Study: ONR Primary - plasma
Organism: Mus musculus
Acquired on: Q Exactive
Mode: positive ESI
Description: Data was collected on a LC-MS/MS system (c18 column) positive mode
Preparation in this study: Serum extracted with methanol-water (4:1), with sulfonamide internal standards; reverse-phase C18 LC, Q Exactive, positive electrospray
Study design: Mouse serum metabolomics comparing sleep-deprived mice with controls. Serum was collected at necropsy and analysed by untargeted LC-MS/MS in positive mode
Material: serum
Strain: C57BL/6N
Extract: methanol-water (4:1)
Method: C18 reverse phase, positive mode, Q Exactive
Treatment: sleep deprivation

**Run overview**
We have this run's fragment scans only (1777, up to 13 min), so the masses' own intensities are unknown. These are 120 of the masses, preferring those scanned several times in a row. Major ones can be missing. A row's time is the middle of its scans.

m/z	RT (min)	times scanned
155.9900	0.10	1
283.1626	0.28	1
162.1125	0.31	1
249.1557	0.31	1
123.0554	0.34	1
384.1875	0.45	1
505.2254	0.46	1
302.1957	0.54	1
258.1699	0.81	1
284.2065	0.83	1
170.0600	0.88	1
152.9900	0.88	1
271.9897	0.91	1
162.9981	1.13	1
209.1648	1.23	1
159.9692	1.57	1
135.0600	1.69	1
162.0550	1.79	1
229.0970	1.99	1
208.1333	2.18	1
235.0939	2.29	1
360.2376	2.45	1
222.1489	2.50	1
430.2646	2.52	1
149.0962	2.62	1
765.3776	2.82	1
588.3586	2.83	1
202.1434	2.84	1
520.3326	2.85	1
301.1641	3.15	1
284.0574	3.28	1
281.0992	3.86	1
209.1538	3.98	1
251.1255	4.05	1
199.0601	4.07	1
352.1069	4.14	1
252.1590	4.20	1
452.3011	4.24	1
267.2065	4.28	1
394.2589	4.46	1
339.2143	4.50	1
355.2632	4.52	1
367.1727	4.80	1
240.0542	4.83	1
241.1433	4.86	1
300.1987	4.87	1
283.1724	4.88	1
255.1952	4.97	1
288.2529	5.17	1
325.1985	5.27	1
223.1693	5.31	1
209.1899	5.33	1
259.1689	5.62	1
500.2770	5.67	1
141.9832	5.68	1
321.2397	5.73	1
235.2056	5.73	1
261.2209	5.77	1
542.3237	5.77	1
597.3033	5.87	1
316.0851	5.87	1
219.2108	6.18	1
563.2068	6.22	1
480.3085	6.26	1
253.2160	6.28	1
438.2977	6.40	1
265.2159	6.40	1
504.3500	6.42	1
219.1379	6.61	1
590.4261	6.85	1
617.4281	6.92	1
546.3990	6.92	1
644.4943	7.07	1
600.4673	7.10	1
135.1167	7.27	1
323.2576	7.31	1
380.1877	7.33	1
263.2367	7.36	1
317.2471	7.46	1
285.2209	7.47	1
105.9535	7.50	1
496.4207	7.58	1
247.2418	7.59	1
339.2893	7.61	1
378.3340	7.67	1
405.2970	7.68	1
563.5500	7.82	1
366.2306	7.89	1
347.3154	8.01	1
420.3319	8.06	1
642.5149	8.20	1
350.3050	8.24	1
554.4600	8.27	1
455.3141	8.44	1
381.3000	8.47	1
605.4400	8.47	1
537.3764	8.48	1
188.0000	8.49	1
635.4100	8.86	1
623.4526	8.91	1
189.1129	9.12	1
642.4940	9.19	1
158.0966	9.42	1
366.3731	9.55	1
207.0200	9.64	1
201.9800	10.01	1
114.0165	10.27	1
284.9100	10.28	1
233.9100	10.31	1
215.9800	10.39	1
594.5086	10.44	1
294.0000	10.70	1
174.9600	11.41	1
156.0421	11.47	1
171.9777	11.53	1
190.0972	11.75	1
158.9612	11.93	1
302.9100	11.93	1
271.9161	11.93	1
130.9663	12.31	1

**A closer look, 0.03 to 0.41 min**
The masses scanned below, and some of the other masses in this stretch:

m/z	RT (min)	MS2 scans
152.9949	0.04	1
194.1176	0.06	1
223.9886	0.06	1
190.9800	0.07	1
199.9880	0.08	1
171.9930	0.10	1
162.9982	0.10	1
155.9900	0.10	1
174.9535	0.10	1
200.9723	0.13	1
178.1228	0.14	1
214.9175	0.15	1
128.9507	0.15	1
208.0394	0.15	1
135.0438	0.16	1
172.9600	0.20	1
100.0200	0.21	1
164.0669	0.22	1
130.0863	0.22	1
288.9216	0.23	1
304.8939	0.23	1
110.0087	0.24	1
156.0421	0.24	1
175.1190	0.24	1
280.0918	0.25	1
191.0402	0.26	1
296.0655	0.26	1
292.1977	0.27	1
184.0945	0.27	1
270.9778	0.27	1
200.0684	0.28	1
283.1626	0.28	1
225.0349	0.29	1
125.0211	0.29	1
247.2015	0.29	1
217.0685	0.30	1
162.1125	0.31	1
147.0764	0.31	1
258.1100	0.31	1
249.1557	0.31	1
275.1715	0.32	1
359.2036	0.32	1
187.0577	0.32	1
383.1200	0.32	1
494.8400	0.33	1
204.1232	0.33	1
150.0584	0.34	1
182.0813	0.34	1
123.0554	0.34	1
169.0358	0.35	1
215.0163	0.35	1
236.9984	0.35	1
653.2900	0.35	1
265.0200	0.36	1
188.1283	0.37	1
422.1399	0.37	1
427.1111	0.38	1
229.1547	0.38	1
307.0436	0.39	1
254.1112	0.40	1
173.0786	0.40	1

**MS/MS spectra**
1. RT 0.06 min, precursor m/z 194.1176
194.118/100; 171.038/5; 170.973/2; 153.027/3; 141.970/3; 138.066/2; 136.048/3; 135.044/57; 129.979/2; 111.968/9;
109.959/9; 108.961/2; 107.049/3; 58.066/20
C11H16NO2+; most likely C11H15NO2 as [M+H]+. No structure assigned. A better scan would help confirm this.
Peaks: 58.066: C3H8N+; 107.049: C7H7O+ (C4H9NO lost); 135.044: C8H7O2+ (C3H9N lost); 194.118: precursor

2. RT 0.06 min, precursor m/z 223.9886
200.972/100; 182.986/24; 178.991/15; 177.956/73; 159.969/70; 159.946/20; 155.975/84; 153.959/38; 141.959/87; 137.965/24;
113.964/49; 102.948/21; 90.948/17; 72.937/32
Reads as inorganic or metal-containing ion.

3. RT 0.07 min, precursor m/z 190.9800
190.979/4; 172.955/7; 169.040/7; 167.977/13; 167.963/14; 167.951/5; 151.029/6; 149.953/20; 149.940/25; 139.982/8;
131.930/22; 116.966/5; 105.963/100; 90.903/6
Reads as inorganic or metal-containing ion.

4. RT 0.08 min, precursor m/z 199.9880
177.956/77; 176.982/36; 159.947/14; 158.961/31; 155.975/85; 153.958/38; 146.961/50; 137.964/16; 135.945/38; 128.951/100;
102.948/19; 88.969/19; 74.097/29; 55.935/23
Reads as inorganic or metal-containing ion.

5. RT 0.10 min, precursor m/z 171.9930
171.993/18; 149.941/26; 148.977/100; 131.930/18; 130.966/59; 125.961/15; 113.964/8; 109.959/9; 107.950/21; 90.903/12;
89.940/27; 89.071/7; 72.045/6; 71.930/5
Reads as inorganic or metal-containing ion.

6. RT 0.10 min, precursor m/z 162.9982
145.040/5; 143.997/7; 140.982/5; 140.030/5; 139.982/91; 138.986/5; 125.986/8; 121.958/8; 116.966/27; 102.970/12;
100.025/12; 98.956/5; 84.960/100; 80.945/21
Reads as inorganic or metal-containing ion. A better scan would help confirm this.

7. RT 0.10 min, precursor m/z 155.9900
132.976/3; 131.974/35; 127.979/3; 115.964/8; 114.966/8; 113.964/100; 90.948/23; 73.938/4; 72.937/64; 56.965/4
Reads as inorganic or metal-containing ion.

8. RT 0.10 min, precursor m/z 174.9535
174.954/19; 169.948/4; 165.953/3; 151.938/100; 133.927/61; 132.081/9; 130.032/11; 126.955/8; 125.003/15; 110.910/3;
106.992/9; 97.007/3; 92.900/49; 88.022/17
Reads as inorganic or metal-containing ion.

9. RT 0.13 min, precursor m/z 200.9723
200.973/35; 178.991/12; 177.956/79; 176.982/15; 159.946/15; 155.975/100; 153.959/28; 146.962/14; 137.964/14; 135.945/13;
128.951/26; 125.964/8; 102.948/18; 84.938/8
Reads as inorganic or metal-containing ion.

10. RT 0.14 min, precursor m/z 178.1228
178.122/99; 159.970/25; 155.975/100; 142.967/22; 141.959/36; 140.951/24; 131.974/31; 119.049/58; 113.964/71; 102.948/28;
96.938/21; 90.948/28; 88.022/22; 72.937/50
The ion is C11H16NO+. Some main peaks are unassigned, so the spectrum may be mixed.

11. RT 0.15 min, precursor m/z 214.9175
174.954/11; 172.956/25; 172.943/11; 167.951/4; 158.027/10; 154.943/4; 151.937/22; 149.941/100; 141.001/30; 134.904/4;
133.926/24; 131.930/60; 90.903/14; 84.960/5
Reads as inorganic or metal-containing ion.

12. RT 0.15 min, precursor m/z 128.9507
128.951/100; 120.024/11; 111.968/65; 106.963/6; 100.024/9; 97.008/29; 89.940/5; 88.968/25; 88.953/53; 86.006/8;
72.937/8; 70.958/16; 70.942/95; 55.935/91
Reads as inorganic or metal-containing ion.

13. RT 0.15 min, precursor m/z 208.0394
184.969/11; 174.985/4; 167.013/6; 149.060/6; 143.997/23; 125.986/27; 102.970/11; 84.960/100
Reads as calcium adduct ion (CaC7H10N3O2+).

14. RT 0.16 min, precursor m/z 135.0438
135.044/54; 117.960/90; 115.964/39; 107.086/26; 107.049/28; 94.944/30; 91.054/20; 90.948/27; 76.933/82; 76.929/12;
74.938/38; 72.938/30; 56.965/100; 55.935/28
Ion formula probably C8H7O2+. A better scan would help confirm this. Some main peaks are unassigned, so the spectrum may be mixed.

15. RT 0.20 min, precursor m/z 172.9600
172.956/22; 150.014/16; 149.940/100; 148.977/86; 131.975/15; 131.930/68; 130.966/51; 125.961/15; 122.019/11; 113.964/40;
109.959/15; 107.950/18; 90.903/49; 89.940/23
Reads as inorganic or metal-containing ion.

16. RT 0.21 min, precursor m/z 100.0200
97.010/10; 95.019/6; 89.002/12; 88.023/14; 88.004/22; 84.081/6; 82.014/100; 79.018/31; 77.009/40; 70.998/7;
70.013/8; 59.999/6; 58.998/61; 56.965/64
Not annotated.

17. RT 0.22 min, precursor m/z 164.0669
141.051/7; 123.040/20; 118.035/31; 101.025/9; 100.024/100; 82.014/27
Reads as magnesium adduct ion (MgC6H10N3O+).

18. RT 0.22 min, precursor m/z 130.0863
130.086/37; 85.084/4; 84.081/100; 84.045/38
[M+H]+ of C6H11NO2; best candidate, uncertain: Pipecolic acid, O=C(O)C1CCCCN1. Class: Carboxylic acids and derivatives.
Chance of each structure for C6H11NO2 [M+H]+: Pipecolic acid, O=C(O)C1CCCCN1 (70%); not listed (30%)
Peaks: 84.045: C4H6NO+ (C2H6O lost); 84.081: C5H10N+ (CH2O2 lost); 130.086: precursor

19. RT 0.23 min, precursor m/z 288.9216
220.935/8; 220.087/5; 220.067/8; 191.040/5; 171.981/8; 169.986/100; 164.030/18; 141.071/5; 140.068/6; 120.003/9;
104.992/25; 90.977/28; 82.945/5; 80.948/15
Reads as inorganic or metal-containing ion. A better scan would help confirm this.

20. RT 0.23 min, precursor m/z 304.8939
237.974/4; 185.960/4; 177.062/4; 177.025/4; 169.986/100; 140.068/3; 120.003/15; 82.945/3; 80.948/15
Reads as inorganic or metal-containing ion.

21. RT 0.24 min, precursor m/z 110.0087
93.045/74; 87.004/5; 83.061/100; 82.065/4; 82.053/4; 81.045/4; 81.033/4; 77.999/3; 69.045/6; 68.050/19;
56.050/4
Reads as magnesium adduct ion (MgC3H4NO2+). A better scan would help confirm this.

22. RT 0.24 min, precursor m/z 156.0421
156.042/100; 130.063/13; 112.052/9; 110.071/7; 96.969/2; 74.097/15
Mass differences fit CO2 to 112.052, C3H9N to 96.969.

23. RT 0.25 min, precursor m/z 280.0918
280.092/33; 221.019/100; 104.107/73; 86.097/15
Glycero-3-phosphocholine, C[N+](C)(C)CCOP(=O)([O-])OCC(O)CO; C8H20NO6P, [M+Na]+. No standard was run. Class: Glycerophospholipids.
Chance of each structure for C8H20NO6P [M+Na]+: Glycero-3-phosphocholine, C[N+](C)(C)CCOP(=O)([O-])OCC(O)CO (98%); not listed (2%)
Peaks: 86.097: C5H12N+; 104.107: C5H14NO+ choline; 221.019: C5H11NaO6P+ (C3H9N lost); 280.092: precursor

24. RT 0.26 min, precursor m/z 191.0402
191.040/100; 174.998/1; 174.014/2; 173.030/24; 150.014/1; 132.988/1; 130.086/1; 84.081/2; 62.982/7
Mass differences fit H2O to 173.030.

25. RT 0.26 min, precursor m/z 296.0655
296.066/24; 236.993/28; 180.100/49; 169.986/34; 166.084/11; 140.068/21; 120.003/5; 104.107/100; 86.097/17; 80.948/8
Comes out with scan 23, and together they fit one molecule, C8H20NO6P, as [M+Na]+ there and [M+K]+ here. Likely Glycero-3-phosphocholine, C[N+](C)(C)CCOP(=O)([O-])OCC(O)CO (C8H20NO6P, [M+K]+). Class: Glycerophospholipids. A better scan would help confirm this.
Chance of each structure for C8H20NO6P [M+K]+: Glycero-3-phosphocholine, C[N+](C)(C)CCOP(=O)([O-])OCC(O)CO (89%); not listed (11%)
Peaks: 86.097: C5H12N+; 104.107: C5H14NO+ choline; 236.993: C5H11KO6P+ (C3H9N lost); 296.066: precursor

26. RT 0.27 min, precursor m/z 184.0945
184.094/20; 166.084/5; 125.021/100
The ion is C7H15NNaO3+. A better scan would help confirm this.
Chance of each structure for C7H16NO3 [M+Na]+: Carnitine, C[N+](C)(C)CC(O)CC(=O)O (36%); not listed (64%)
Peaks: 125.021: C4H6NaO3+ (C3H9N lost); 166.084: C7H13NNaO2+ (H2O lost); 184.094: precursor

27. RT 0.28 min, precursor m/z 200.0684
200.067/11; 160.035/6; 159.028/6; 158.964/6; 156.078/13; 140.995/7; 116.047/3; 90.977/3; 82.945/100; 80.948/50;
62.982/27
The ion is C7H15KNO3+. Another ion of the same compound would help confirm this. Some main peaks are unassigned, so the spectrum may be mixed.

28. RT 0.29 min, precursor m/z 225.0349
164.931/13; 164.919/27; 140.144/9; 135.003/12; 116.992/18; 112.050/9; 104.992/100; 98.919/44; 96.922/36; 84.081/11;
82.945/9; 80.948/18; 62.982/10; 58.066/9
Reads as inorganic or metal-containing ion. A better scan would help confirm this.

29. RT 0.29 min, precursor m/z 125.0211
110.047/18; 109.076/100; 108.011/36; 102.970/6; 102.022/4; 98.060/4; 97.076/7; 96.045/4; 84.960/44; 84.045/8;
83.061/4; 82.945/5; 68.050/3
The ion is C4H6NaO3+. May be an in-source fragment. Some main peaks are unassigned, so the spectrum may be mixed.

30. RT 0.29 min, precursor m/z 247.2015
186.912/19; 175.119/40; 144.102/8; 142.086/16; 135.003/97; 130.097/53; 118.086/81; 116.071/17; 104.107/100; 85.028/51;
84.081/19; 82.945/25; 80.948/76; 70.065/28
Small ions: 144.102 C7H14NO2+, 118.086 C5H12NO2+, 116.071 C5H10NO2+, 104.107 C5H14NO+, 84.081 C5H10N+, 70.065 C4H8N+.

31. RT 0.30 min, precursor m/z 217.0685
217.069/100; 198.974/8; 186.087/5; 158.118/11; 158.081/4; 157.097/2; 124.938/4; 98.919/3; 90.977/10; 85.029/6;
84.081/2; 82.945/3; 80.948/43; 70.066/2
Reads as inorganic or metal-containing ion. A better scan would help confirm this.

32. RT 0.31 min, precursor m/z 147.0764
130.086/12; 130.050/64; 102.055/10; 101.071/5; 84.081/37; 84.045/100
[M+H]+ of Glutamine (C5H10N2O3); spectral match. C(N)(=O)CCC(N)C(=O)O. Class: Organic acids and derivatives > Carboxylic acids and derivatives.
Peaks: 84.045: C4H6NO+ (CH5NO2 lost); 101.071: C4H9N2O+ (CH2O2 lost); 102.055: C4H8NO2+ (CH3NO lost); 130.050: C5H8NO3+ (NH3 lost)

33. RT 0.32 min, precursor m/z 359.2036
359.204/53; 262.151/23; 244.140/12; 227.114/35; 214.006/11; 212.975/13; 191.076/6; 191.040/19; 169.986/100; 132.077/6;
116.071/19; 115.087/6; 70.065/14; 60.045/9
C14H27N6O5+; most likely C14H26N6O5 as [M+H]+. No structure assigned.

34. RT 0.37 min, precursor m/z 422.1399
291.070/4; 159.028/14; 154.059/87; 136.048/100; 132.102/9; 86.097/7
Formula candidates: C15H24N3O11+, score 0.31. Small ions: 132.102 C6H14NO2+, 86.097 C5H12N+.

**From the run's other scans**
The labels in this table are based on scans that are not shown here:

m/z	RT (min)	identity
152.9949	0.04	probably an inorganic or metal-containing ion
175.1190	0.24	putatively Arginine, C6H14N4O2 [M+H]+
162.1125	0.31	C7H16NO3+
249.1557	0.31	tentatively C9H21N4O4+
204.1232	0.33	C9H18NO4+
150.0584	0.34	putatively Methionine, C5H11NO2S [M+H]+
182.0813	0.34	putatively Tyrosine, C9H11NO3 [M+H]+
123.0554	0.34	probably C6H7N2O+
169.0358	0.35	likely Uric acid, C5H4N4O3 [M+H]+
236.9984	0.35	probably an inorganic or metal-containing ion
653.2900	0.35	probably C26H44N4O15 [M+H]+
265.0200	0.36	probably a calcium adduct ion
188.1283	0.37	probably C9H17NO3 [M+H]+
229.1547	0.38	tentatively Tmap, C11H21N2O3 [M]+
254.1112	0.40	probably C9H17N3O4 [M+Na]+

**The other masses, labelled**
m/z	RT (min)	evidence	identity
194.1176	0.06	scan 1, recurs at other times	probably C11H15NO2 [M+H]+ (perhaps background, or a peak's tail)
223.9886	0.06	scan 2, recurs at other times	probably an inorganic or metal-containing ion (perhaps background, or a peak's tail)
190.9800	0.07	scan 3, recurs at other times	probably an inorganic or metal-containing ion (perhaps background, or a peak's tail)
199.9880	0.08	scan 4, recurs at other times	probably an inorganic or metal-containing ion (perhaps background, or a peak's tail)
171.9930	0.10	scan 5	probably an inorganic or metal-containing ion
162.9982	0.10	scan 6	probably an inorganic or metal-containing ion
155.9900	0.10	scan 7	probably an inorganic or metal-containing ion
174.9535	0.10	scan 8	probably an inorganic or metal-containing ion
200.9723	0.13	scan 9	probably an inorganic or metal-containing ion
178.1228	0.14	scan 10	probably C11H16NO+ (the spectrum may be mixed)
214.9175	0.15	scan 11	probably an inorganic or metal-containing ion
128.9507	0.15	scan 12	probably an inorganic or metal-containing ion
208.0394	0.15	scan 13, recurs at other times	probably a calcium adduct ion (perhaps background, or a peak's tail)
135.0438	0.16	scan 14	tentatively C8H7O2+ (the spectrum may be mixed)
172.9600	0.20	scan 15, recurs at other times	probably an inorganic or metal-containing ion (perhaps background, or a peak's tail)
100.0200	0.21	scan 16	unassigned
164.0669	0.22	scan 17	probably a magnesium adduct ion
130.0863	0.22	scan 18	tentatively Pipecolic acid, C6H11NO2 [M+H]+
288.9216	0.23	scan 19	probably an inorganic or metal-containing ion
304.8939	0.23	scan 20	probably an inorganic or metal-containing ion
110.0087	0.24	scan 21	probably a magnesium adduct ion
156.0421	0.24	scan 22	unassigned
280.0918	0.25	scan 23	Glycero-3-phosphocholine, C8H20NO6P [M+Na]+
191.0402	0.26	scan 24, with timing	probably [M+2Na-H]+ of the molecule that gives 147.0764 (putatively Glutamine)
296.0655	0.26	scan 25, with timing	probably [M+K]+ of the molecule that gives 280.0918 (Glycero-3-phosphocholine)
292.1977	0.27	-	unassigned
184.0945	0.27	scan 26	probably C7H15NNaO3+
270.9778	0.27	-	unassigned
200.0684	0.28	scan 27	probably C7H15KNO3+ (the spectrum may be mixed)
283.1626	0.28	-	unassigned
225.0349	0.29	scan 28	probably an inorganic or metal-containing ion
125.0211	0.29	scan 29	probably C4H6NaO3+ (the spectrum may be mixed)
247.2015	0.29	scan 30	unassigned
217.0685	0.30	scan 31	probably an inorganic or metal-containing ion
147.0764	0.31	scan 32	putatively Glutamine, C5H10N2O3 [M+H]+
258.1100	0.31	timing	probably [M+H]+ of the molecule that gives 280.0918 (Glycero-3-phosphocholine)
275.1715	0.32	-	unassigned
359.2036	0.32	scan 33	probably C14H26N6O5 [M+H]+
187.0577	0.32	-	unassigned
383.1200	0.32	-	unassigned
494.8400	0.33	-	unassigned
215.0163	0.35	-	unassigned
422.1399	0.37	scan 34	unassigned
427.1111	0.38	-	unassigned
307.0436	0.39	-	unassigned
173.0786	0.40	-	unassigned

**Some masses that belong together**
- At 0.25 min, 3 masses probably come from one molecule, Glycero-3-phosphocholine (C8H20NO6P): 280.0918 [M+Na]+, 258.1100 [M+H]+ and 296.0655 [M+K]+.
- At 0.31 min, 2 masses probably come from one molecule, putatively Glutamine (C5H10N2O3): 147.0764 [M+H]+ and 191.0402 [M+2Na-H]+.